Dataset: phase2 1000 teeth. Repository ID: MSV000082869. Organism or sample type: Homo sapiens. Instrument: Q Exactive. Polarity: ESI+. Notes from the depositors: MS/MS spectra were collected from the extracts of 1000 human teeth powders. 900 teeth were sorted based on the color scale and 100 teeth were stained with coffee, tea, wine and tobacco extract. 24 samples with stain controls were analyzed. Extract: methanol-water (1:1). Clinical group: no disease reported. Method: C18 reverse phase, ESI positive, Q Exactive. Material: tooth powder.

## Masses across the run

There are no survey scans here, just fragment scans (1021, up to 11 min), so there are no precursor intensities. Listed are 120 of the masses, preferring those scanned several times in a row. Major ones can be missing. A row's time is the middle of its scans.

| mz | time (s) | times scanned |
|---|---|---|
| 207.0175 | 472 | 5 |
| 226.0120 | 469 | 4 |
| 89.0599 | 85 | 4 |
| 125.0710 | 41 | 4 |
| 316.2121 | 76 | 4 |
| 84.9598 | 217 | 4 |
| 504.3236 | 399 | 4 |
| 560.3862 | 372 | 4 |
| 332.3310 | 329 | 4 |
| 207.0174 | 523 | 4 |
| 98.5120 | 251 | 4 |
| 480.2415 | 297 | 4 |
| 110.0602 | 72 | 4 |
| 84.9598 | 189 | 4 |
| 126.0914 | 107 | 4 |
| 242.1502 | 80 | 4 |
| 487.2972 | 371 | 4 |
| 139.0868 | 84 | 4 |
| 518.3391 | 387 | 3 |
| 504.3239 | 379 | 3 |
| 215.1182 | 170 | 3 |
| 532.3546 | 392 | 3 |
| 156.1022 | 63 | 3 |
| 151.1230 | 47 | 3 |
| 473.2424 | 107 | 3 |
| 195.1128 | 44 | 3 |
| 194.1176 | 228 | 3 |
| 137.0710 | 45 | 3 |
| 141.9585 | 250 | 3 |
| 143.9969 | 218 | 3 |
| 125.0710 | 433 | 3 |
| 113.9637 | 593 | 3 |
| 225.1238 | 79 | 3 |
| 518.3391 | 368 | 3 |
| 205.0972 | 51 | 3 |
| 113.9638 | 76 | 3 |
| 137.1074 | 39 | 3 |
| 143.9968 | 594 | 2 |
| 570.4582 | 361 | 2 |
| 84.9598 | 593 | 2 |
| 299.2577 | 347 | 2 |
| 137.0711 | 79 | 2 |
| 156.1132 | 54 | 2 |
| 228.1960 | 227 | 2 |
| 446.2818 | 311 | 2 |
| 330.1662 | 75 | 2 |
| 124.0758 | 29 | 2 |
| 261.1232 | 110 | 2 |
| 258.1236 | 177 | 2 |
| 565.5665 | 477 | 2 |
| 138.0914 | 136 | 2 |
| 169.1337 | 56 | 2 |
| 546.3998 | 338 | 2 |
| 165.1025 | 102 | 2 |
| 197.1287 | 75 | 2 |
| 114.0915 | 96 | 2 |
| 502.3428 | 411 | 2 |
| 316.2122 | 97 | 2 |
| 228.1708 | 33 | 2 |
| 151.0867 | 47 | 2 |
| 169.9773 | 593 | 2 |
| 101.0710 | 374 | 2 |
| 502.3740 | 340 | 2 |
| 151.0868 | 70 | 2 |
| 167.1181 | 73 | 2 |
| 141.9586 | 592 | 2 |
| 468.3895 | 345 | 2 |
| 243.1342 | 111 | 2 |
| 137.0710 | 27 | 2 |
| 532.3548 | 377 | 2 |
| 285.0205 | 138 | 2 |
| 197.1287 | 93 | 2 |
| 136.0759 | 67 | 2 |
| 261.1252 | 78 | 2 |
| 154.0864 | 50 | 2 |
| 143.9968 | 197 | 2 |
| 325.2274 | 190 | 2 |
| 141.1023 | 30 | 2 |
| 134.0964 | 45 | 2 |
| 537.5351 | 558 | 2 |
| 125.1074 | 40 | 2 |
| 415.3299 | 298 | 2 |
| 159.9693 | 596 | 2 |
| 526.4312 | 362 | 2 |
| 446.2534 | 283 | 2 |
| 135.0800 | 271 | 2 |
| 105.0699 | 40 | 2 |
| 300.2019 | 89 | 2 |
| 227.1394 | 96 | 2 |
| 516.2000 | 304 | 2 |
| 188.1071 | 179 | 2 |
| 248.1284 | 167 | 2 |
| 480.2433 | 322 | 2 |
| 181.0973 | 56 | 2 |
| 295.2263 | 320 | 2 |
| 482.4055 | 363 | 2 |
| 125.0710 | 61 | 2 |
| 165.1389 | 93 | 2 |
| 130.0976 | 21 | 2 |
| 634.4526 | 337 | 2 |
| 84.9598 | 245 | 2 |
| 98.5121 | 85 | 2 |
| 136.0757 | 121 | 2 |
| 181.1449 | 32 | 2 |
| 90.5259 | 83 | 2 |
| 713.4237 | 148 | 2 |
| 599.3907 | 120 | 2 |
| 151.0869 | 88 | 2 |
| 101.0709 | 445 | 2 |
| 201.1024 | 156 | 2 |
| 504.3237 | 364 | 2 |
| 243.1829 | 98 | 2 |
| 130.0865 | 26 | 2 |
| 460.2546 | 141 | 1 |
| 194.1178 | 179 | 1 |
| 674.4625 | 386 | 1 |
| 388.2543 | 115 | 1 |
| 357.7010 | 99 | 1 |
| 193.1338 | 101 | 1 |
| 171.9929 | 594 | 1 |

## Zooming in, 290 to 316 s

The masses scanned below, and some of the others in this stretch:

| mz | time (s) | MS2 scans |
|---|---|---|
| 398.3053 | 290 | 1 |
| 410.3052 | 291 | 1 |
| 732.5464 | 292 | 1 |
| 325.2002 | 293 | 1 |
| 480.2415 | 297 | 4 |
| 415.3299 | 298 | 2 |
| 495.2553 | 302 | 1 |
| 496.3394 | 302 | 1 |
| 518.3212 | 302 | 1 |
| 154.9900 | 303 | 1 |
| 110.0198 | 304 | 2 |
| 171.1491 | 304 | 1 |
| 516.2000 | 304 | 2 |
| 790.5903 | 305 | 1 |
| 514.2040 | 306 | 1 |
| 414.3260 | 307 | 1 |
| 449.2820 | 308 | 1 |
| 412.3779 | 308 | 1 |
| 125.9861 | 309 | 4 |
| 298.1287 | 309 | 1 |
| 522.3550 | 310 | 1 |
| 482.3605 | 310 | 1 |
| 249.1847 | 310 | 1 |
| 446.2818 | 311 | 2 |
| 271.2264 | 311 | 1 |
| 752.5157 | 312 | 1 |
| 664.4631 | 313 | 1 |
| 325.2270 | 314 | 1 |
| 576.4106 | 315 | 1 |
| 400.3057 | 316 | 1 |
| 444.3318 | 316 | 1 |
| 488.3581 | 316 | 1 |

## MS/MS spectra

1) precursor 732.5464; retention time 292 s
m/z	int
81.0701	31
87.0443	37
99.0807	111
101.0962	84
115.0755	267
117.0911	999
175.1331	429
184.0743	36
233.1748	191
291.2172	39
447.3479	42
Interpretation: [M+NH4]+ of C36H74O13, probably PPG (12), CC(O)COC(C)COC(C)COC(C)COC(C)COC(C)COC(C)COC(C)COC(C)COC(C)COC(C)COC(C)CO.
Structure candidates for C36H74O13 [M+NH4]+, most likely first: PPG (12), CC(O)COC(C)COC(C)COC(C)COC(C)COC(C)COC(C)COC(C)COC(C)COC(C)COC(C)COC(C)CO 89%; something else 11%
Fragment ions: m/z 99.0807 C6H11O+; m/z 101.0962 C6H13O+; m/z 115.0755 C6H11O2+; m/z 117.0911 C6H13O2+; m/z 175.1331 C9H19O3+; m/z 233.1748 C12H25O4+

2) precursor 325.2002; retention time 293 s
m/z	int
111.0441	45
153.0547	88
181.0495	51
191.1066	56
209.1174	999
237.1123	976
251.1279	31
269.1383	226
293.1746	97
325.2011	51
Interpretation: Ion C18H29O5+, likely [M+H]+ of C18H28O5; structure open.
Fragment ions: m/z 111.0441 C6H7O2+; m/z 153.0547 C8H9O3+; m/z 181.0495 C9H9O4+; m/z 191.1066 C12H15O2+; m/z 209.1174 C12H17O3+; m/z 237.1123 C13H17O4+ loss of C5H12O; m/z 269.1383 C14H21O5+ loss of C4H8; m/z 293.1746 C17H25O4+ loss of CH4O; m/z 325.2011 C18H29O5+ (precursor)

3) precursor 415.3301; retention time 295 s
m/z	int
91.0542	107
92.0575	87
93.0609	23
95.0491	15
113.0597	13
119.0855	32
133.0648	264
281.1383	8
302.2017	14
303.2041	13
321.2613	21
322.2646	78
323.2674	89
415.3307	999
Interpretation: Tentative composition C26H43N2O2+. This ion alone may not settle the call.
Fragment ions: m/z 91.0542 C7H7+; m/z 95.0491 C6H7O+; m/z 113.0597 C6H9O2+; m/z 119.0855 C9H11+; m/z 133.0648 C9H9O+; m/z 322.2646 C24H34+•; m/z 415.3307 C26H43N2O2+ (precursor)

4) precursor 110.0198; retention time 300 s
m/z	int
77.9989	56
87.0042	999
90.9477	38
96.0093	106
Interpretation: Likely inorganic or metal-containing ion.

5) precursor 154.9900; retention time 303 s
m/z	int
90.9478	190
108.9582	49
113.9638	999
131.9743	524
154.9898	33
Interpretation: Likely inorganic or metal-containing ion.

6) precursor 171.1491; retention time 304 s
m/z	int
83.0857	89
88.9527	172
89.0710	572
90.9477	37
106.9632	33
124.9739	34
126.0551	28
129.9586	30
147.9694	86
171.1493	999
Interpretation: Ion C9H19N2O+, likely [M+H]+ of C9H18N2O; structure open.
Fragment ions: m/z 83.0857 C6H11+ loss of C3H8N2O; m/z 89.0710 C3H9N2O+ loss of C6H10; m/z 171.1493 C9H19N2O+ (precursor)

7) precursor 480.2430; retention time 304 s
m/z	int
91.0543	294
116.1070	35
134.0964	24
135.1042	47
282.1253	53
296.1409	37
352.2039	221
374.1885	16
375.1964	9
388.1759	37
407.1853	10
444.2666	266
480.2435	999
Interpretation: Neutral losses: HCl to 444.2666. Small ions: 134.0964 C9H12N+, 116.1070 C6H14NO+, 91.0543 C7H7+. Possible markers: 91.0543 (benzyl or tropylium). No confident formula. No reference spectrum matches.

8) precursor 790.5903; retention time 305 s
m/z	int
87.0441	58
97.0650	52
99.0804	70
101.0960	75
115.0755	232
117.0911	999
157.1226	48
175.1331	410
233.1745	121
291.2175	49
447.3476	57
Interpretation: [M+NH4]+ of C39H80O14, probably CC(O)COC(C)COC(C)COC(C)COC(C)COC(C)COC(C)COC(C)COC(C)COC(C)COC(C)COC(C)COC(C)CO.
Structure candidates for C39H80O14 [M+NH4]+, most likely first: CC(O)COC(C)COC(C)COC(C)COC(C)COC(C)COC(C)COC(C)COC(C)COC(C)COC(C)COC(C)COC(C)CO 76%; something else 24%
Fragment ions: m/z 87.0441 C4H7O2+; m/z 97.0650 C6H9O+; m/z 99.0804 C6H11O+; m/z 101.0960 C6H13O+; m/z 115.0755 C6H11O2+; m/z 117.0911 C6H13O2+; m/z 157.1226 C9H17O2+; m/z 175.1331 C9H19O3+; m/z 233.1745 C12H25O4+; m/z 291.2175 C15H31O5+

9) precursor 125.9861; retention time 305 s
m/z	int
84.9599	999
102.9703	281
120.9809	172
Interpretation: Probably not a sample metabolite as such: calcium adduct ion, CaC3H4NO2+.

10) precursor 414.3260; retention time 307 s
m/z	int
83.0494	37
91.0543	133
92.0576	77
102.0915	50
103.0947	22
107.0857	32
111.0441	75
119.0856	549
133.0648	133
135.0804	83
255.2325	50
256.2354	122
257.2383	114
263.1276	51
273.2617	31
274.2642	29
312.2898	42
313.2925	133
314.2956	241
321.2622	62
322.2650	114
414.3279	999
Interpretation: Small ions: 119.0856 C9H11+, 111.0441 C6H7O2+, 107.0857 C8H11+, 102.0915 C5H12NO+, 91.0543 C7H7+, 83.0494 C5H7O+. Possible markers: 91.0543 (benzyl or tropylium). No confident formula. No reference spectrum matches.

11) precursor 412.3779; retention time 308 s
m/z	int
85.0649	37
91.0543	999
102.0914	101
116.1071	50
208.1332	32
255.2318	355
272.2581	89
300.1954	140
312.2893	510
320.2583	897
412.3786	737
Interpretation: Ion C25H50NO3+, likely [M+H]+ of C25H49NO3; structure open. This scan alone may not settle the call.
Structure candidates for C25H49NO3 [M+H]+, most likely first: CCCCCCCCCCCCCC(=O)OCCN1C(C)(C)CC(O)CC1(C)C (in silico) 15%; something else 85%
Fragment ions: m/z 91.0543 C7H7+; m/z 102.0914 C5H12NO+; m/z 116.1071 C6H14NO+; m/z 255.2318 C16H31O2+; m/z 272.2581 C16H34NO2+; m/z 312.2893 C19H38NO2+; m/z 412.3786 C25H50NO3+ (precursor)

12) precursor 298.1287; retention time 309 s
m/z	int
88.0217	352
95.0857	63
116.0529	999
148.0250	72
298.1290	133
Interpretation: Tentative composition C15H24NOS2+.
Fragment ions: m/z 88.0217 C3H6NS+; m/z 95.0857 C7H11+; m/z 116.0529 C5H10NS+; m/z 148.0250 C5H10NS2+; m/z 298.1290 C15H24NOS2+ (precursor)

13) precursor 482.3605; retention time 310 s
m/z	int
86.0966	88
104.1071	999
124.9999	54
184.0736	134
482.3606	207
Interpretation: Likely the lipid LPC O-16:0 (C24H52NO6P, [M+H]+).
Fragment ions: m/z 86.0966 C5H12N+; m/z 104.1071 C5H14NO+; m/z 124.9999 C2H6O4P+; m/z 184.0736 C5H15NO4P+; m/z 482.3606 C24H53NO6P+ (precursor)

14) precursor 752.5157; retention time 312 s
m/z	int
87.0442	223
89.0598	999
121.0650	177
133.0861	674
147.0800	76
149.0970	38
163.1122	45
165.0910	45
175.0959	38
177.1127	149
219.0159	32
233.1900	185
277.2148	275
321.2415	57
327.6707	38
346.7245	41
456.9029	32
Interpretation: Tentatively CC(C)(C)CC(C)(C)c1ccc(OCCOCCOCCOCCOCCOCCOCCOCCOCCOCCOCCOCCO)cc1 (C38H70O13, [M+NH4]+).
Structure candidates for C38H70O13 [M+NH4]+, most likely first: CC(C)(C)CC(C)(C)c1ccc(OCCOCCOCCOCCOCCOCCOCCOCCOCCOCCOCCOCCO)cc1 58%; CCCCCCCCc1ccc(OCCOCCOCCOCCOCCOCCOCCOCCOCCOCCOCCOCCO)cc1 8%; something else 34%
Fragment ions: m/z 87.0442 C4H7O2+; m/z 89.0598 C4H9O2+; m/z 121.0650 C8H9O+; m/z 133.0861 C6H13O3+; m/z 147.0800 C10H11O+; m/z 163.1122 C11H15O+; m/z 165.0910 C10H13O2+; m/z 177.1127 C8H17O4+; m/z 233.1900 C16H25O+; m/z 321.2415 C20H33O3+

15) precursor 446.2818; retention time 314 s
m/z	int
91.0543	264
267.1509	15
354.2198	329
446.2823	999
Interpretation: Tentatively Strepthonium A, CC(C)(C)CC(C)(C)c1ccc(OCCOCC[N+](C)(C)Cc2ccccc2)c(Cl)c1 (C27H41ClNO2, [M]+).
Structure candidates for C27H41ClNO2 [M]+, most likely first: Strepthonium A, CC(C)(C)CC(C)(C)c1ccc(OCCOCC[N+](C)(C)Cc2ccccc2)c(Cl)c1 65%; something else 35%
Fragment ions: m/z 91.0543 C7H7+; m/z 267.1509 C16H24ClO+; m/z 354.2198 C20H33ClNO2+ loss of C7H8; m/z 446.2823 C27H41ClNO2+ (precursor)

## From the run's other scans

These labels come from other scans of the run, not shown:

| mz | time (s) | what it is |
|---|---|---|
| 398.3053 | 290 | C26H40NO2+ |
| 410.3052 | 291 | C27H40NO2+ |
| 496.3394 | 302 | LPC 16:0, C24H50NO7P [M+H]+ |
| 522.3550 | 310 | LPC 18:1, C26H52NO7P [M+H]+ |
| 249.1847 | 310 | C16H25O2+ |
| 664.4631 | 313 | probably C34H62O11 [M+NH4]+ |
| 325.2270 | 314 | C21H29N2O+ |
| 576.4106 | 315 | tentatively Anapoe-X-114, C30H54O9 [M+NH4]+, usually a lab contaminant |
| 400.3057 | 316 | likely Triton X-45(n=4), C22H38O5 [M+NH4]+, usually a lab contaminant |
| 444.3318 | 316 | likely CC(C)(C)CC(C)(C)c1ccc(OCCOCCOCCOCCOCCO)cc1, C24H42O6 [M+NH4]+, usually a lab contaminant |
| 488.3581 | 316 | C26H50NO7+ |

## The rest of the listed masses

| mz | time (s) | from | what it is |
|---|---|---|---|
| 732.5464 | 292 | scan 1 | likely PPG (12), C36H74O13 [M+NH4]+, usually a lab contaminant |
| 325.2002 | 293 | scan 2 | probably C18H28O5 [M+H]+ |
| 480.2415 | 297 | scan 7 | no label |
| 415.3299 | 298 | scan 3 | tentatively C26H43N2O2+ |
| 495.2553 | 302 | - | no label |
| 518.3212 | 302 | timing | probably [M+Na]+ of the molecule that gives 496.3394 (LPC 16:0) |
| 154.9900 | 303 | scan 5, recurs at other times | probably an inorganic or metal-containing ion (perhaps background, or a peak's tail) |
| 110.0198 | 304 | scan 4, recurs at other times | probably an inorganic or metal-containing ion (perhaps background, or a peak's tail) |
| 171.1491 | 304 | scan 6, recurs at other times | probably C9H18N2O [M+H]+ (perhaps background, or a peak's tail) |
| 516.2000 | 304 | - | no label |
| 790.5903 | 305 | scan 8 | likely CC(O)COC(C)COC(C)COC(C)COC(C)COC(C)COC(C)COC(C)COC(C)COC(C)COC(C)COC(C)COC(C)CO, C39H80O14 [M+NH4]+, usually a lab contaminant |
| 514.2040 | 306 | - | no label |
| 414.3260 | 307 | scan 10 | no label |
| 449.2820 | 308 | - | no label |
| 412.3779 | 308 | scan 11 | probably C25H49NO3 [M+H]+ |
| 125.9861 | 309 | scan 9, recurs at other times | probably a calcium adduct ion (perhaps background, or a peak's tail) |
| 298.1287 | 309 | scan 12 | tentatively C15H24NOS2+ |
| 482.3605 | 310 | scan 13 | likely LPC O-16:0, C24H52NO6P [M+H]+ |
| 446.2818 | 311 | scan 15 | tentatively Strepthonium A, C27H41ClNO2 [M]+ |
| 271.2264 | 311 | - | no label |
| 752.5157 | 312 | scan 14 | tentatively CC(C)(C)CC(C)(C)c1ccc(OCCOCCOCCOCCOCCOCCOCCOCCOCCOCCOCCOCCO)cc1, C38H70O13 [M+NH4]+, usually a lab contaminant |

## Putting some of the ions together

- At 302 s, 2 masses probably come from one molecule, LPC 16:0 (C24H50NO7P): 496.3394 [M+H]+ and 518.3212 [M+Na]+.